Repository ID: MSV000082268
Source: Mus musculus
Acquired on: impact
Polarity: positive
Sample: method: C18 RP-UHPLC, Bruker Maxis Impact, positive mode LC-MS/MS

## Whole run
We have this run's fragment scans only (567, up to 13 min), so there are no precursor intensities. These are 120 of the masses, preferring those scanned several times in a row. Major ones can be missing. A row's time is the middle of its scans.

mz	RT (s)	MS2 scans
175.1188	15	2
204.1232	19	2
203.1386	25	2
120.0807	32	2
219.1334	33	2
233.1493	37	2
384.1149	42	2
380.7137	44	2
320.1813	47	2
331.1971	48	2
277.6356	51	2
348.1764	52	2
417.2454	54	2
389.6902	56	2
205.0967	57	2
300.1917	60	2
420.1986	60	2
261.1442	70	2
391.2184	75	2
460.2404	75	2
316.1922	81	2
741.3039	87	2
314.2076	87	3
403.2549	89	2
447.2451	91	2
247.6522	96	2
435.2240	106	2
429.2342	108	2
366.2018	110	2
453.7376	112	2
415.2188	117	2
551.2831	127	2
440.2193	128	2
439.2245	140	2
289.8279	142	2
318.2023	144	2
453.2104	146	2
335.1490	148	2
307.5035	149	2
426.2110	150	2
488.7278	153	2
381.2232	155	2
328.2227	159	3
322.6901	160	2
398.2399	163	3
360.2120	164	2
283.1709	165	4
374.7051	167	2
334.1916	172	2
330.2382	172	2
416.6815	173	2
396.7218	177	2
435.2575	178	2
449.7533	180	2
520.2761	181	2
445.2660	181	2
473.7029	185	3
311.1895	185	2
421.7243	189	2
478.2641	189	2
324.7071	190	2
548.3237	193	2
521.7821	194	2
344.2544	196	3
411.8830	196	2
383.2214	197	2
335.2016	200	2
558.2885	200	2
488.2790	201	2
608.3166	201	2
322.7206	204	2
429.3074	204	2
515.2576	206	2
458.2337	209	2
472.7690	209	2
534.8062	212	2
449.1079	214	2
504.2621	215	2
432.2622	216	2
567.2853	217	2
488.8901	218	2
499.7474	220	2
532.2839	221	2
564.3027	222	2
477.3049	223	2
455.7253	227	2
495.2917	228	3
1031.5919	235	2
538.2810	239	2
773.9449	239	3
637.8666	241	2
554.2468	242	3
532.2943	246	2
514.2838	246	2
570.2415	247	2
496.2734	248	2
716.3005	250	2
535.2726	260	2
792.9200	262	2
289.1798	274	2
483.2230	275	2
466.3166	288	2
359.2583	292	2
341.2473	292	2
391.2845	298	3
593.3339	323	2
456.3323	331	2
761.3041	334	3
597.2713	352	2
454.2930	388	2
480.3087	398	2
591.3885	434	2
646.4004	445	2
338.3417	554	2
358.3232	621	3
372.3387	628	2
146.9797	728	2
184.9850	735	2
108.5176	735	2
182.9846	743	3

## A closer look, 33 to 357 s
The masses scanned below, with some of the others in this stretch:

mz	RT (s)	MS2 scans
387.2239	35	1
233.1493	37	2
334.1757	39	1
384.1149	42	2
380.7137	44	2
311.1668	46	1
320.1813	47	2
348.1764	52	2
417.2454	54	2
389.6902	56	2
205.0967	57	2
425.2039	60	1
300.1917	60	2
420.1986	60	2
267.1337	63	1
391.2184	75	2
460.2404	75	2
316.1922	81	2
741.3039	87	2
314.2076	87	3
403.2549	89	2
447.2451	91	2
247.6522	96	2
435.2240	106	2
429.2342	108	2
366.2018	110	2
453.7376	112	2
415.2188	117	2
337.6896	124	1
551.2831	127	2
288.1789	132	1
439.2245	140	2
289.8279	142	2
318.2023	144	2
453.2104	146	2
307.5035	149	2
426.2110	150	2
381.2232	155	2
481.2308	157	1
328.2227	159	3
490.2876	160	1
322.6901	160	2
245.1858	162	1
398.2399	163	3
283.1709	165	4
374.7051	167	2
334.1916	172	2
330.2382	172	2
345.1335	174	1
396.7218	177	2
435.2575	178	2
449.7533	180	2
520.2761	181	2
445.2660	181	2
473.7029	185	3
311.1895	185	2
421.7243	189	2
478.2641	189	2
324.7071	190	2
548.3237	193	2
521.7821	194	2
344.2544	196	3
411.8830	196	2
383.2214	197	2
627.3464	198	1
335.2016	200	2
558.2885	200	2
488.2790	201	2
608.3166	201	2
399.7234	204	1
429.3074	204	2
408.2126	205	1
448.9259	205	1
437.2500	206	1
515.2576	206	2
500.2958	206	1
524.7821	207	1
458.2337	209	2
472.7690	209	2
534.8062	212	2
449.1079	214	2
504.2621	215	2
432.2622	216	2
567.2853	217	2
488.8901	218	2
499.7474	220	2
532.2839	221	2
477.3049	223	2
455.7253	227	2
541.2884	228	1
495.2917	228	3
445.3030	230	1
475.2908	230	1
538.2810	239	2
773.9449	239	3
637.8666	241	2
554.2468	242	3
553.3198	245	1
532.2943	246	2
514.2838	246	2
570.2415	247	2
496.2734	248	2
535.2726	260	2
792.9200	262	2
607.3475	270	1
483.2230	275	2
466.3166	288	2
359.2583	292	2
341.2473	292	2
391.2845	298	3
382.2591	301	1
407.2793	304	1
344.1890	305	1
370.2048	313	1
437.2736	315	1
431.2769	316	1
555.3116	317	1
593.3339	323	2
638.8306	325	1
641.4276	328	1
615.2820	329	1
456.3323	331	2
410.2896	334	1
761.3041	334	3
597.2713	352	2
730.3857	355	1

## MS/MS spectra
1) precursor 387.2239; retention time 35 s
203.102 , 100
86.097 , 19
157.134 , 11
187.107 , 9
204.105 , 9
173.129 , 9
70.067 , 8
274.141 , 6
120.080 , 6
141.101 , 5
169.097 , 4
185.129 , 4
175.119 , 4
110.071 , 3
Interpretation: C17H31N4O6+; most likely C17H30N4O6 as [M+H]+. No structure assigned.
Peaks: m/z 203.102 C8H15N2O4+ loss of C9H16N2O2; m/z 187.107 C8H15N2O3+; m/z 169.097 C8H13N2O2+; m/z 157.134 C8H17N2O+; m/z 141.101 C7H13N2O+; m/z 86.097 C5H12N+
Possible structures for C17H30N4O6 [M+H]+ (probability): 0.07 CC(C)CC(N)C(=O)NC(C)C(=O)N1CCCC1C(=O)NC(CO)C(=O)O (in silico); 0.05 CCC(C)C(N)C(=O)NC(C)C(=O)N1CCCC1C(=O)NC(CO)C(=O)O (in silico); 0.88 other

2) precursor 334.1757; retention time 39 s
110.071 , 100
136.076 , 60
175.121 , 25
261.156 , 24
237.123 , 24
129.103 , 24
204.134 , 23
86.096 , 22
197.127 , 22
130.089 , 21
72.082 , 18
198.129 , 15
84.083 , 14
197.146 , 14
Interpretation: By mass alone: 110.071 C5H8N3+, 86.096 C5H12N+. No formula scored well. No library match.

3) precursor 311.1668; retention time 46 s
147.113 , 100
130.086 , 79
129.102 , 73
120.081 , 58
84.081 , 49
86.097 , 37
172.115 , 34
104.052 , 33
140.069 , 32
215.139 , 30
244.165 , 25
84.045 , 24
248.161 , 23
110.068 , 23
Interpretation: By mass alone: 84.081 C5H10N+. No formula scored well. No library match.

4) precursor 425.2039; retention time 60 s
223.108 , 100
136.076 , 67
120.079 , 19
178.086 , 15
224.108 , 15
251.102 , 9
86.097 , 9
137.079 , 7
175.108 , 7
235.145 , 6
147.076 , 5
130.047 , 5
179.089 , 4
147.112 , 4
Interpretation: C19H29N4O7+; most likely C19H28N4O7 as [M+H]+. No structure assigned.
Peaks: m/z 251.102 C12H15N2O4+ loss of C7H14N2O3; m/z 223.108 C11H15N2O3+; m/z 178.086 C10H12NO2+; m/z 147.076 C5H11N2O3+; m/z 86.097 C5H12N+
Possible structures for C19H28N4O7 [M+H]+ (probability): 0.09 CC(C)C(NC(=O)CNC(=O)C(Cc1ccc(O)cc1)NC(=O)C(N)CO)C(=O)O (in silico); 0.06 CC(C)C(NC(=O)C(Cc1ccc(O)cc1)NC(=O)C(N)CO)C(=O)NCC(=O)O (in silico); 0.85 other

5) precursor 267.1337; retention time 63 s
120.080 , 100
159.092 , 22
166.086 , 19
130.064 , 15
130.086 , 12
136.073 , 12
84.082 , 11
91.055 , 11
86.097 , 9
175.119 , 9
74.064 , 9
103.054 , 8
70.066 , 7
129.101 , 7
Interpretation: C13H19N2O4+; most likely C13H18N2O4 as [M+H]+. No structure assigned.
Peaks: m/z 166.086 C9H12NO2+ loss of C4H7NO2; m/z 159.092 C10H11N2+ loss of C3H8O4; m/z 130.086 C6H12NO2+ loss of C7H7NO2; m/z 103.054 C8H7+ loss of C5H12N2O4; m/z 86.097 C5H12N+ loss of C8H7NO4
Possible structures for C13H18N2O4 [M+H]+ (probability): 0.15 H-Thr-Phe-OH, CC(O)C(N)C(=O)NC(Cc1ccccc1)C(=O)O; 0.85 other

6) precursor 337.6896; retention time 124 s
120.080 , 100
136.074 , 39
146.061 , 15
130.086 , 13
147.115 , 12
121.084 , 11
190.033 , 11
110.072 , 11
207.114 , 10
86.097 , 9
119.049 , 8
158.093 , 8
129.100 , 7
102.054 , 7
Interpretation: By mass alone: 102.054 C4H8NO2+. No formula scored well. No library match.

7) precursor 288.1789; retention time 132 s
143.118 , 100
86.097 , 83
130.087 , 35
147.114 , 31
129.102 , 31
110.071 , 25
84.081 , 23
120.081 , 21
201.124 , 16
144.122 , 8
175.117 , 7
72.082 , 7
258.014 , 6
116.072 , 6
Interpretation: By mass alone: 143.118 C7H15N2O+, 110.071 C5H8N3+, 84.081 C5H10N+. No formula scored well. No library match.

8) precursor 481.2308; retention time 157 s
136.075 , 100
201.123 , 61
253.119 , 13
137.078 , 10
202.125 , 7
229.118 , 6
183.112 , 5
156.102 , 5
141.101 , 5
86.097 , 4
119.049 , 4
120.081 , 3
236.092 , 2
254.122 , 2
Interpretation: Ion formula C22H33N4O8+; adduct and structure open.
Peaks: m/z 253.119 C12H17N2O4+; m/z 229.118 C10H17N2O4+; m/z 201.123 C9H17N2O3+; m/z 183.112 C9H15N2O2+; m/z 156.102 C8H14NO2+; m/z 141.101 C7H13N2O+

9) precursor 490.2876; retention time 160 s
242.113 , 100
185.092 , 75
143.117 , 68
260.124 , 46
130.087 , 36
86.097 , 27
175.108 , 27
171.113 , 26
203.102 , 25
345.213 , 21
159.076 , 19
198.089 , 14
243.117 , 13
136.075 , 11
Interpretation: C21H40N5O8+; most likely C21H39N5O8 as [M+H]+. No structure assigned.
Peaks: m/z 345.213 C15H29N4O5+ loss of C6H11NO3; m/z 260.124 C10H18N3O5+; m/z 242.113 C10H16N3O4+; m/z 203.102 C8H15N2O4+; m/z 185.092 C8H13N2O3+; m/z 171.113 C8H15N2O2+; m/z 159.076 C6H11N2O3+; m/z 143.117 C7H15N2O+; m/z 130.087 C6H12NO2+

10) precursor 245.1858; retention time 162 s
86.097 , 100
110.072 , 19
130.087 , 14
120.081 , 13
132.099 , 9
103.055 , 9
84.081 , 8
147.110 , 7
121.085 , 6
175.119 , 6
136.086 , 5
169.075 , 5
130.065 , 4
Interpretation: C12H25N2O3+; most likely C12H24N2O3 as [M+H]+. No structure assigned.
Peaks: m/z 130.087 C6H12NO2+ loss of C6H13NO; m/z 103.055 C8H7+; m/z 86.097 C5H12N+ loss of C7H13NO3; m/z 84.081 C5H10N+ loss of C7H15NO3

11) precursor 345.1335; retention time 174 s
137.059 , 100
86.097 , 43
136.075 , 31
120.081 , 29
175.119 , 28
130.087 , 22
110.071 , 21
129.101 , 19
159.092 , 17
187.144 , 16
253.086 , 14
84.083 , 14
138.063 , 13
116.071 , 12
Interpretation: By mass alone: 116.071 C5H10NO2+, 110.071 C5H8N3+, 86.097 C5H12N+. No formula scored well. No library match.

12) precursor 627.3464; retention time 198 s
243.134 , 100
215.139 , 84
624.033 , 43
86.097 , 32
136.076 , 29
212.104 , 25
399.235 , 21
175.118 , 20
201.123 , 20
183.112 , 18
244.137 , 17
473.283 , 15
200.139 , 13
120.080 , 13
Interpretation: By mass alone: 86.097 C5H12N+. No formula scored well. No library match.

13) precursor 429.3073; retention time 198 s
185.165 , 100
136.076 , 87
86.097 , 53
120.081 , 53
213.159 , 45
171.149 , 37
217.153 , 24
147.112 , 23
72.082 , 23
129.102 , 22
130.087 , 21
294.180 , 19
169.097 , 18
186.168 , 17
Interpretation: Tentative composition C21H41N4O5+.
Peaks: m/z 213.159 C11H21N2O2+; m/z 185.165 C10H21N2O+; m/z 171.149 C9H19N2O+; m/z 169.097 C8H13N2O2+; m/z 86.097 C5H12N+

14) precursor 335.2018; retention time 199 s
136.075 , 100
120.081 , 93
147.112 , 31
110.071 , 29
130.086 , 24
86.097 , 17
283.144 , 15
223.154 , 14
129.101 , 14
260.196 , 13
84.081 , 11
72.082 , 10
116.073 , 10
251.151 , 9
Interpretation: By mass alone: 130.086 C6H12NO2+, 110.071 C5H8N3+, 86.097 C5H12N+. No formula scored well. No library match.

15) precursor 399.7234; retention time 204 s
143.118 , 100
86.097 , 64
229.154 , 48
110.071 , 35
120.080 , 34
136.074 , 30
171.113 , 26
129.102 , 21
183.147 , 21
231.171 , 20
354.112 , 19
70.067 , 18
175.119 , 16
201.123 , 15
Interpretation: By mass alone: 171.113 C8H15N2O2+, 143.118 C7H15N2O+, 110.071 C5H8N3+. No formula scored well. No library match.

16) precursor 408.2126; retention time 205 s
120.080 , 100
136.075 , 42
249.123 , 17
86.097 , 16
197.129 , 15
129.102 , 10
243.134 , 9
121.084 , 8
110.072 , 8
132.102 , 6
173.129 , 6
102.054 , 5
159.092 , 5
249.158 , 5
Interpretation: C20H30N3O6+; most likely C20H29N3O6 as [M+H]+. No structure assigned.
Peaks: m/z 249.123 C13H17N2O3+ loss of C7H13NO3; m/z 243.134 C11H19N2O4+ loss of C9H11NO2; m/z 197.129 C10H17N2O2+; m/z 173.129 C8H17N2O2+; m/z 159.092 C10H11N2+; m/z 132.102 C6H14NO2+; m/z 110.072 C5H8N3+; m/z 102.054 C4H8NO2+

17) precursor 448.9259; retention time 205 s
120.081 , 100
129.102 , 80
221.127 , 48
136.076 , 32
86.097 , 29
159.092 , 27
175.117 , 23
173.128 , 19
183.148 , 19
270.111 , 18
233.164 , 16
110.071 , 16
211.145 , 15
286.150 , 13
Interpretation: By mass alone: 159.092 C10H11N2+, 110.071 C5H8N3+, 86.097 C5H12N+. No formula scored well. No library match.

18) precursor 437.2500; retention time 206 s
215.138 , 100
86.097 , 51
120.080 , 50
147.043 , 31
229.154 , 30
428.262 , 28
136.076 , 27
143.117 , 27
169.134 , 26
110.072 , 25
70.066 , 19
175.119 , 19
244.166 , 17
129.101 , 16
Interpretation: No formula scored well. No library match.

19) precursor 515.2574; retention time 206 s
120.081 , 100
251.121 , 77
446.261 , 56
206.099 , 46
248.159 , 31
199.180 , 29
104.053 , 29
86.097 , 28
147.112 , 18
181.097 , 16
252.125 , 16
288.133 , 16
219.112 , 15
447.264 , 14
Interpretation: No formula scored well. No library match.

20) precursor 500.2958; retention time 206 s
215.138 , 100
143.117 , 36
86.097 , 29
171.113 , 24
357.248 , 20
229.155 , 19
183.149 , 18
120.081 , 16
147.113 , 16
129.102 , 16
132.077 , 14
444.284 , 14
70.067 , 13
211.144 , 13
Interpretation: By mass alone: 171.113 C8H15N2O2+. No formula scored well. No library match.

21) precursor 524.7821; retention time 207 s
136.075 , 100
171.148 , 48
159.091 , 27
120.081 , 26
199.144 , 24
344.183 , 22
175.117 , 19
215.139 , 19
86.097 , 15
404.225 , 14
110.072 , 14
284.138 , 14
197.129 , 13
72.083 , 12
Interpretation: No formula scored well. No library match.

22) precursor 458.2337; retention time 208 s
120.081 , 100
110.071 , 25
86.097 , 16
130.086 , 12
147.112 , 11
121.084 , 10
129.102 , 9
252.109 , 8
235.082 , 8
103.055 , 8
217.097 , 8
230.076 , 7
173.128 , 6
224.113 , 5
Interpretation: By mass alone: 173.128 C8H17N2O2+, 130.086 C6H12NO2+, 110.071 C5H8N3+, 103.055 C8H7+, 86.097 C5H12N+. No formula scored well. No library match.

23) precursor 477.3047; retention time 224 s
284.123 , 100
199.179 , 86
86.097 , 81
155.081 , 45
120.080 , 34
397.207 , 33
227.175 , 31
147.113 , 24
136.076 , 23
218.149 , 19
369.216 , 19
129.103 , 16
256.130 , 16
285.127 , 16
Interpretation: C23H42N4NaO5+; most likely C23H42N4O5 as [M+Na]+. No structure assigned. This ion alone may not settle the call.
Peaks: m/z 284.123 C12H18N3O5+ loss of C11H24NNa; m/z 227.175 C12H23N2O2+; m/z 218.149 C9H20N3O3+; m/z 155.081 C7H11N2O2+

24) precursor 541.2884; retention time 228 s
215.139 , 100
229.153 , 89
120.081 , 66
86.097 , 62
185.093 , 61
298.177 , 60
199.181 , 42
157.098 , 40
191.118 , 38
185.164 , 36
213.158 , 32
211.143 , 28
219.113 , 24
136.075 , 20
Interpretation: No formula scored well. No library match.

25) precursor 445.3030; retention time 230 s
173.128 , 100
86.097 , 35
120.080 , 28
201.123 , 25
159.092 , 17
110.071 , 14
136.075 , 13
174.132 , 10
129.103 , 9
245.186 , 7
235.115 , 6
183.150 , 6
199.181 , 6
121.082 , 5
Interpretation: C21H41N4O6+; most likely C21H40N4O6 as [M+H]+. No structure assigned.
Peaks: m/z 245.186 C12H25N2O3+; m/z 201.123 C9H17N2O3+; m/z 199.181 C11H23N2O+; m/z 183.150 C10H19N2O+; m/z 173.128 C8H17N2O2+; m/z 110.071 C5H8N3+; m/z 86.097 C5H12N+

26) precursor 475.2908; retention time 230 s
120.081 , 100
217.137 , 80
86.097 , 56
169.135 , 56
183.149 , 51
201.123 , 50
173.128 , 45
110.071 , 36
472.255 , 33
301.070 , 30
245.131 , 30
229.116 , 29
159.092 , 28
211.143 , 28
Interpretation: Tentative composition C25H39N4O5+.
Peaks: m/z 211.143 C11H19N2O2+; m/z 201.123 C9H17N2O3+; m/z 183.149 C10H19N2O+; m/z 173.128 C8H17N2O2+; m/z 159.092 C10H11N2+; m/z 110.071 C5H8N3+; m/z 86.097 C5H12N+
Possible structures for C25H38N4O5 [M+H]+ (probability): 0.15 CCC(C)C(NC(=O)C1CCCN1C(=O)C(N)Cc1ccccc1)C(=O)NC(C(=O)O)C(C)C; 0.07 CCC(C)C(NC(=O)C(Cc1ccccc1)NC(=O)C1CCCN1)C(=O)NC(C(=O)O)C(C)C; 0.78 other

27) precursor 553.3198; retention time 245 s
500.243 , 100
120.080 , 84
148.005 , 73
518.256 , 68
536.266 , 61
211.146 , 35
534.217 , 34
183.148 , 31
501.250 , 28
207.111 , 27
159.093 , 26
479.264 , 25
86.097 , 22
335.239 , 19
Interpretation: No formula scored well. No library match.

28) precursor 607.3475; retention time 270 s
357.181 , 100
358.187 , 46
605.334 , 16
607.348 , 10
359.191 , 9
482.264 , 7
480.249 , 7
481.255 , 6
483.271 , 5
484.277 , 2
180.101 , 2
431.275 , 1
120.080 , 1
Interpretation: Tentative composition C34H47N4O6+.
Peaks: m/z 607.348 C34H47N4O6+ (precursor); m/z 482.264 C27H36N3O5+ loss of C7H11NO; m/z 480.249 C27H34N3O5+ loss of C7H13NO; m/z 357.181 C20H25N2O4+
Possible structures for C34H46N4O6 [M+H]+ (probability): 0.14 CCC1=C(C)C(Cc2[nH]c(C=C3N=C(CC4NC(=O)C(C)C4CC)C(C)=C3CCC(=O)O)c(CCC(=O)OC)c2C)NC1=O (in silico); 0.03 CCC1=C(C)C(Cc2[nH]c(C=C3N=C(CC4NC(=O)C(C)C4CC)C(C)=C3CCC(=O)OC)c(CCC(=O)O)c2C)NC1=O (in silico); 0.83 other

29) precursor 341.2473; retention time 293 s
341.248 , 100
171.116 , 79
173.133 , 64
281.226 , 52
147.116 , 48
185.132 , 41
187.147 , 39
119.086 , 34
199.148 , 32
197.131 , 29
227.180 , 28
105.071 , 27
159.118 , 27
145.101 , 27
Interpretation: C23H33O2+; most likely C23H36O4 as [M+H-2H2O]+. No structure assigned.
Peaks: m/z 341.248 C23H33O2+ (precursor); m/z 281.226 C21H29+ loss of C2H4O2; m/z 227.180 C17H23+ loss of C6H10O2; m/z 199.148 C15H19+ loss of C8H14O2; m/z 187.147 C14H19+ loss of C9H14O2; m/z 185.132 C14H17+ loss of C9H16O2; m/z 173.133 C13H17+ loss of C10H16O2; m/z 171.116 C13H15+ loss of C10H18O2; m/z 145.101 C11H13+ loss of C12H20O2; m/z 105.071 C8H9+
Possible structures for C23H36O4 [M+H-2H2O]+ (probability): 0.08 CC(CC(=O)O)C1CCC2C3C=CC4CC(O)CCC4(C)C3CC(O)C12C; 0.03 CC(CC(=O)O)C1C=CC2C3C(O)CC4CC(O)CCC4(C)C3CCC12C (in silico); 0.89 other

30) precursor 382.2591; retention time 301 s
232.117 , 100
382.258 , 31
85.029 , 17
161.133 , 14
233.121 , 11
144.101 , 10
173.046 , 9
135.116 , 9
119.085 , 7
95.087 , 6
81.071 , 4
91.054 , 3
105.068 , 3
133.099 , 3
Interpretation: Tentatively the lipid CAR 14:3;O (C21H35NO5, [M+H]+). A better scan would help confirm this.
Peaks: m/z 382.258 C21H36NO5+ (precursor); m/z 232.117 C10H18NO5+ loss of C11H18; m/z 161.133 C12H17+; m/z 144.101 C7H14NO2+; m/z 119.085 C9H11+; m/z 85.029 C4H5O2+

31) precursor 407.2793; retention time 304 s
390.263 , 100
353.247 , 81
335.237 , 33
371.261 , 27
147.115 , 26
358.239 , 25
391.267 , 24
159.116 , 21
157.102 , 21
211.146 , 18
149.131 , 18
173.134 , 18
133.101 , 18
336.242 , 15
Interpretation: C24H39O5+; most likely C24H38O5 as [M+H]+. No structure assigned.

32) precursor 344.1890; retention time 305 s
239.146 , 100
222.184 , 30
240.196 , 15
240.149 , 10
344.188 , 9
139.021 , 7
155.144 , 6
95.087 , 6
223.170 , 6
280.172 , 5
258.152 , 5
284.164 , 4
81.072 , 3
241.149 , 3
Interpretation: Tentative composition C17H30NO4S+.
Peaks: m/z 344.188 C17H30NO4S+ (precursor); m/z 280.172 C16H26NOS+ loss of CH2O2 + H2O; m/z 258.152 C13H24NO2S+ loss of C4H6O2; m/z 240.196 C14H26NO2+ loss of C3H4O2S; m/z 239.146 C14H23OS+ loss of C3H7NO3; m/z 223.170 C14H23O2+ loss of C3H7NO2S; m/z 222.184 C14H24NO+ loss of C3H6O3S; m/z 139.021 C7H7OS+

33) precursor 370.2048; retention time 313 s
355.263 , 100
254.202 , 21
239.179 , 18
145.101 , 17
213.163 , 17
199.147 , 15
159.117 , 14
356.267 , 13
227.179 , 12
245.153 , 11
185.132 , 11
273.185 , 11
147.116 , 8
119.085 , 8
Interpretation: By mass alone: 159.117 C12H15+, 145.101 C11H13+, 119.085 C9H11+. No formula scored well. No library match.

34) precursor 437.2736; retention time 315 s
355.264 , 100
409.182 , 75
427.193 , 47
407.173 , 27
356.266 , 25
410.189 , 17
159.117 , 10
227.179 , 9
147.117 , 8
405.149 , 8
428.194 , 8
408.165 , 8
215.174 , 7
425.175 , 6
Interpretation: By mass alone: 159.117 C12H15+. No formula scored well. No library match.

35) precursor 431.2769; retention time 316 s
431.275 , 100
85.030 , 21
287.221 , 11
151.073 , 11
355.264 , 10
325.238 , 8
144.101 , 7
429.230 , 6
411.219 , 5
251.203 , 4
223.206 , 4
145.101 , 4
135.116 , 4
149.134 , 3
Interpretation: Tentative composition C24H40NaO5+.

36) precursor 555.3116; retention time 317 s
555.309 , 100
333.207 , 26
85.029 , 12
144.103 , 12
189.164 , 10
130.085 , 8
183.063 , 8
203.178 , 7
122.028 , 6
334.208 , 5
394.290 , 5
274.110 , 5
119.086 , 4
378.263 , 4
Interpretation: By mass alone: 119.086 C9H11+. No formula scored well. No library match.

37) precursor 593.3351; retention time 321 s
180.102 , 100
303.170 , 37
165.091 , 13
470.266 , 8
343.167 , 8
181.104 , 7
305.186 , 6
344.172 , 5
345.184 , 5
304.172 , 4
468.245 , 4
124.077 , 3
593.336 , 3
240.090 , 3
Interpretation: Tentatively Urobilinogen, CCC1=C(C)C(Cc2[nH]c(Cc3[nH]c(CC4NC(=O)C(C)=C4CC)c(C)c3CCC(=O)O)c(CCC(=O)O)c2C)NC1=O (C33H44N4O6, [M+H]+).
Peaks: m/z 593.336 C33H45N4O6+ (precursor); m/z 345.184 C24H25O2+; m/z 305.186 C17H25N2O3+; m/z 303.170 C17H23N2O3+; m/z 180.102 C10H14NO2+; m/z 165.091 C10H13O2+
Possible structures for C33H44N4O6 [M+H]+ (probability): 0.64 Urobilinogen, CCC1=C(C)C(Cc2[nH]c(Cc3[nH]c(CC4NC(=O)C(C)=C4CC)c(C)c3CCC(=O)O)c(CCC(=O)O)c2C)NC1=O; 0.06 CCC1=C(C)C(Cc2[nH]c(Cc3[nH]c(CC4NC(=O)C(CC)=C4C)c(C)c3CCC(=O)O)c(CCC(=O)O)c2C)NC1=O; 0.30 other

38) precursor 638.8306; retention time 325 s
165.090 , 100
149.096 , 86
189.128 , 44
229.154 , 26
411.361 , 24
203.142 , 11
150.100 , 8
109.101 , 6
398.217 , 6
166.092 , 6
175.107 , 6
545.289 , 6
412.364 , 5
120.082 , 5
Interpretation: By mass alone: 149.096 C10H13O+, 109.101 C8H13+. No formula scored well. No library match.

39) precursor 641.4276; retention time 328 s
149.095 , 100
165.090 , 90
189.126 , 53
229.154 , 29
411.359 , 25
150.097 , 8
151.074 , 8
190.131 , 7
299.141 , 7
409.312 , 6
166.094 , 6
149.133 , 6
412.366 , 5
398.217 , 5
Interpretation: By mass alone: 149.133 C11H17+, 149.095 C10H13O+. No formula scored well. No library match.

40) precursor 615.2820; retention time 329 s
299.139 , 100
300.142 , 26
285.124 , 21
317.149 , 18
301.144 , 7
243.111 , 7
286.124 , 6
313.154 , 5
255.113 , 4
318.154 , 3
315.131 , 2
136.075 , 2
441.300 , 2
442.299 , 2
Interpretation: Tentative composition C34H39N4O7+.
Peaks: m/z 317.149 C17H21N2O4+; m/z 313.154 C18H21N2O3+; m/z 299.139 C17H19N2O3+; m/z 285.124 C16H17N2O3+; m/z 255.113 C15H15N2O2+

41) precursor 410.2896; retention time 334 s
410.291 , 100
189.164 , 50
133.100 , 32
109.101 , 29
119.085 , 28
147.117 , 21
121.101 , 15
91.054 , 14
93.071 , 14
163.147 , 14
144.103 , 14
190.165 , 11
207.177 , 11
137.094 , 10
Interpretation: C23H40NO5+; most likely C23H39NO5 as [M+H]+. No structure assigned. A better scan would help confirm this.
Peaks: m/z 410.291 C23H40NO5+ (precursor); m/z 189.164 C14H21+; m/z 163.147 C12H19+; m/z 121.101 C9H13+; m/z 119.085 C9H11+; m/z 109.101 C8H13+; m/z 91.054 C7H7+

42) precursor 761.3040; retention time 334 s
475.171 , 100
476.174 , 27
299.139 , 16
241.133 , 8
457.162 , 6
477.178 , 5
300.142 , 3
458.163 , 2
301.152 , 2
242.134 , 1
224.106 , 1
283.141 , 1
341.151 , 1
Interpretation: C39H45N4O12+; most likely C39H44N4O12 as [M+H]+. No structure assigned. Class: Tetrapyrroles and derivatives.
Peaks: m/z 475.171 C23H27N2O9+; m/z 299.139 C17H19N2O3+; m/z 241.133 C15H17N2O+
Possible structures for C39H44N4O12 [M+H]+ (probability): 0.22 Bilirubin glucuronide, C=CC1=C(C)C(=Cc2[nH]c(Cc3[nH]c(C=C4NC(=O)C(C)=C4C=C)c(C)c3CCC(=O)O)c(CCC(=O)OC3OC(C(=O)O)C(O)C(O)C3O)c2C)NC1=O; 0.13 mono(glucosyluronic acid)bilirubin, C=CC1=C(C)C(=Cc2[nH]c(Cc3[nH]c(C=C4NC(=O)C(C)=C4C=C)c(C)c3CCC(=O)OC3OC(C(=O)O)C(O)C(O)C3O)c(CCC(=O)O)c2C)NC1=O; 0.12 C=CC1=C(C)C(=Cc2[nH]c(Cc3[nH]c(C=C4NC(=O)C(C)=C4C=C)c(C)c3CCC(=O)O)c(CCC(=O)OC3C(O)OC(C(=O)O)C(O)C3O)c2C)NC1=O; 0.04 C=CC1=C(C)C(=Cc2[nH]c(Cc3[nH]c(C=C4NC(=O)C(C)=C4C=C)c(C)c3CCC(=O)OC3C(O)C(O)OC(C(=O)O)C3O)c(CCC(=O)O)c2C)NC1=O; 0.03 C=CC1=C(C)C(=Cc2[nH]c(Cc3[nH]c(C=C4NC(=O)C(C)=C4C=C)c(C)c3CCC(=O)O)c(CCC(=O)OC3C(O)C(O)OC(C(=O)O)C3O)c2C)NC1=O; 0.46 other

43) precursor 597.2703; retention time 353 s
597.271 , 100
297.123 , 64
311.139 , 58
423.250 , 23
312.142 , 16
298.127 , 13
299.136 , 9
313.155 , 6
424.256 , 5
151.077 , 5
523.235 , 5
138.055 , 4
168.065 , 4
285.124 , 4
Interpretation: C34H37N4O6+; most likely C34H36N4O6 as [M+H]+. No structure assigned. Class: Tetrapyrroles and derivatives.
Peaks: m/z 597.271 C34H37N4O6+ (precursor); m/z 313.155 C18H21N2O3+; m/z 311.139 C18H19N2O3+; m/z 299.136 C14H21NO6+•; m/z 297.123 C17H17N2O3+; m/z 285.124 C16H17N2O3+; m/z 168.065 C8H10NO3+; m/z 138.055 C7H8NO2+
Possible structures for C34H36N4O6 [M+H]+ (probability): 0.07 C=CC1=C(C)C(C=c2[nH]c(=Cc3[nH]c(C=C4NC(=O)C(C)=C4C=C)c(C)c3CCC(=O)OC)c(CCC(=O)O)c2C)=NC1=O (in silico); 0.05 C=CC1=C(C)C(C=c2[nH]c(=Cc3[nH]c(C=C4NC(=O)C(C)=C4C=C)c(C)c3CCC(=O)O)c(CCC(=O)OC)c2C)=NC1=O (in silico); 0.88 other

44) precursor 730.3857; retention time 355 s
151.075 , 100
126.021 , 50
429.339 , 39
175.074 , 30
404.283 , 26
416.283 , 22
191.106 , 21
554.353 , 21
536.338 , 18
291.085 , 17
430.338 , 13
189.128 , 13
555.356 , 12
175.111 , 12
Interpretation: C36H60NO12S+; most likely C36H59NO12S as [M+H]+. No structure assigned.
Peaks: m/z 555.356 C27H55O9S+ loss of C9H5NO3; m/z 554.353 C26H52NO11+ loss of C10H8OS; m/z 429.339 C25H49O3S+; m/z 416.283 C22H42NO4S+; m/z 404.283 C21H42NO4S+; m/z 191.106 C12H15O2+; m/z 189.128 C13H17O+; m/z 175.074 C11H11O2+; m/z 151.075 C9H11O2+; m/z 126.021 C2H8NO3S+
Possible structures for C36H59NO12S [M+H]+ (probability): 0.17 Cc1c(OC2OC(C(=O)O)C(O)C(O)C2O)cc2c(c1C)OC(C)(CCCC(C)CCCC(C)CCCC(C)C(=O)NCCS(=O)(=O)O)CC2 (in silico); 0.83 other

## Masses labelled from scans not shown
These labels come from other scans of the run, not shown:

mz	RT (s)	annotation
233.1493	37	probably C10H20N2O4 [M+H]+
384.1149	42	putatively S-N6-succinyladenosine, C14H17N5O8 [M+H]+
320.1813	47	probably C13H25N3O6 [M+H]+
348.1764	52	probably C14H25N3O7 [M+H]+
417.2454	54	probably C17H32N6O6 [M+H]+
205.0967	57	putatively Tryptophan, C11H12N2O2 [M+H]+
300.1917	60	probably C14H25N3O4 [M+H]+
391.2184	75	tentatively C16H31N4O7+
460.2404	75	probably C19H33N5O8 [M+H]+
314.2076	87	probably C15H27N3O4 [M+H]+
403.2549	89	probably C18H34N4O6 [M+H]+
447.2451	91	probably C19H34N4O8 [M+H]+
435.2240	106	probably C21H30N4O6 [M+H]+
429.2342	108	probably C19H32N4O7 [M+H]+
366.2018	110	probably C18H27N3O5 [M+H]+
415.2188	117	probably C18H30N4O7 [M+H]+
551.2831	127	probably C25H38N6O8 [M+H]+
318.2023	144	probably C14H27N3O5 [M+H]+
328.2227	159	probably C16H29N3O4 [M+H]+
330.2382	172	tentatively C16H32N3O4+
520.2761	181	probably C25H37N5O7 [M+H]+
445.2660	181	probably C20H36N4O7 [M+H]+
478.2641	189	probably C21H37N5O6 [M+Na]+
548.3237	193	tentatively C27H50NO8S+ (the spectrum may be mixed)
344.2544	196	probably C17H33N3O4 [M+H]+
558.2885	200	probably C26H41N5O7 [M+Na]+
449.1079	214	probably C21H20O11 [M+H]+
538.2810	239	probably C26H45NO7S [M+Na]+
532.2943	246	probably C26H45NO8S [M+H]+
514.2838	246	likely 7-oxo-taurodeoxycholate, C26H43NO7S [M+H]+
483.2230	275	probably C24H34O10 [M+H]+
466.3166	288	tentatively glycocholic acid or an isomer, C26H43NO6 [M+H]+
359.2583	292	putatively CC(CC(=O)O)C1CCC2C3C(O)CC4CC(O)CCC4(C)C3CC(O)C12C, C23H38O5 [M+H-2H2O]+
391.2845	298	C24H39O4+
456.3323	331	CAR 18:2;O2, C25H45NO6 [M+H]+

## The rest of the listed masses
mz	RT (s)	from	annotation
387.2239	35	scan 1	probably C17H30N4O6 [M+H]+
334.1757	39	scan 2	not assigned
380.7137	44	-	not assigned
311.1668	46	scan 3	not assigned
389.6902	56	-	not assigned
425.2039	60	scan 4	probably C19H28N4O7 [M+H]+
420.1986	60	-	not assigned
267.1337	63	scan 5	probably C13H18N2O4 [M+H]+
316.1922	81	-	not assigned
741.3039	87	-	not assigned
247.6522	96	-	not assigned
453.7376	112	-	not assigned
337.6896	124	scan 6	not assigned
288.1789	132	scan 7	not assigned
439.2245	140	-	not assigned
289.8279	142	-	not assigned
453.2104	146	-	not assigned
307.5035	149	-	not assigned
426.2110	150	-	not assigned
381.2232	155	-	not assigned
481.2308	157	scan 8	C22H33N4O8+
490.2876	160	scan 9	probably C21H39N5O8 [M+H]+
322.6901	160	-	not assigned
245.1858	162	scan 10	probably C12H24N2O3 [M+H]+
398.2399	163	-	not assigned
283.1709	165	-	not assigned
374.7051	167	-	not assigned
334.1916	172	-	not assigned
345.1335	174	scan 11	not assigned
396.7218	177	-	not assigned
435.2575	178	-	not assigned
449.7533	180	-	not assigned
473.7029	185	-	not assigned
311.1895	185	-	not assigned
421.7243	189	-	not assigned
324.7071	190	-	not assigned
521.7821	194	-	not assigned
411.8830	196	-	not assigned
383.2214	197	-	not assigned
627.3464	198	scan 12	not assigned
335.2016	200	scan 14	not assigned
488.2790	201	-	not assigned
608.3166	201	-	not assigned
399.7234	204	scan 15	not assigned
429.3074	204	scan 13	tentatively C21H41N4O5+
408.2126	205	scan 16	probably C20H29N3O6 [M+H]+
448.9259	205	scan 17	not assigned
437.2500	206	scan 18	not assigned
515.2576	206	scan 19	not assigned
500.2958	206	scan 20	not assigned
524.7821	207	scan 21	not assigned
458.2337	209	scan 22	not assigned
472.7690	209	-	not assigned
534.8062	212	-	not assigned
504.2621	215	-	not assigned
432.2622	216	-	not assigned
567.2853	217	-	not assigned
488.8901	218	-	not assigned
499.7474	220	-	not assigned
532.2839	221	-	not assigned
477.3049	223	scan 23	probably C23H42N4O5 [M+Na]+
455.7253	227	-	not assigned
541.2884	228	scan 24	not assigned
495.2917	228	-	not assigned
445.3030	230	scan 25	probably C21H40N4O6 [M+H]+
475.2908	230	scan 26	tentatively C25H39N4O5+
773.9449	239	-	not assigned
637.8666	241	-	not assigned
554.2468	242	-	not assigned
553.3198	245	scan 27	not assigned
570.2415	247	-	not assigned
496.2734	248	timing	probably [M+H-H2O]+ of the molecule that gives 514.2838 (likely 7-oxo-taurodeoxycholate)
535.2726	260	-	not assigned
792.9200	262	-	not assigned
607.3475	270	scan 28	tentatively C34H47N4O6+
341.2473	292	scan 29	probably C23H36O4 [M+H-2H2O]+
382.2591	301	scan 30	tentatively CAR 14:3;O, C21H35NO5 [M+H]+
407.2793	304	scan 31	probably C24H38O5 [M+H]+
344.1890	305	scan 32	tentatively C17H30NO4S+
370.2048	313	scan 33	not assigned
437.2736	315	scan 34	not assigned
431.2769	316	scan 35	tentatively C24H40NaO5+
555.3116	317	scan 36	not assigned
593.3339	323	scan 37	tentatively Urobilinogen, C33H44N4O6 [M+H]+
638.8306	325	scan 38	not assigned
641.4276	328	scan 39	not assigned
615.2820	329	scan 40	tentatively C34H39N4O7+
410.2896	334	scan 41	probably C23H39NO5 [M+H]+
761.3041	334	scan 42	probably C39H44N4O12 [M+H]+
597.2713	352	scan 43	probably C34H36N4O6 [M+H]+
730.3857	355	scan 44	probably C36H59NO12S [M+H]+

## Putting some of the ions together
- At 246 s, 2 masses probably come from one molecule, likely 7-oxo-taurodeoxycholate (C26H43NO7S): 514.2838 [M+H]+ and 496.2734 [M+H-H2O]+.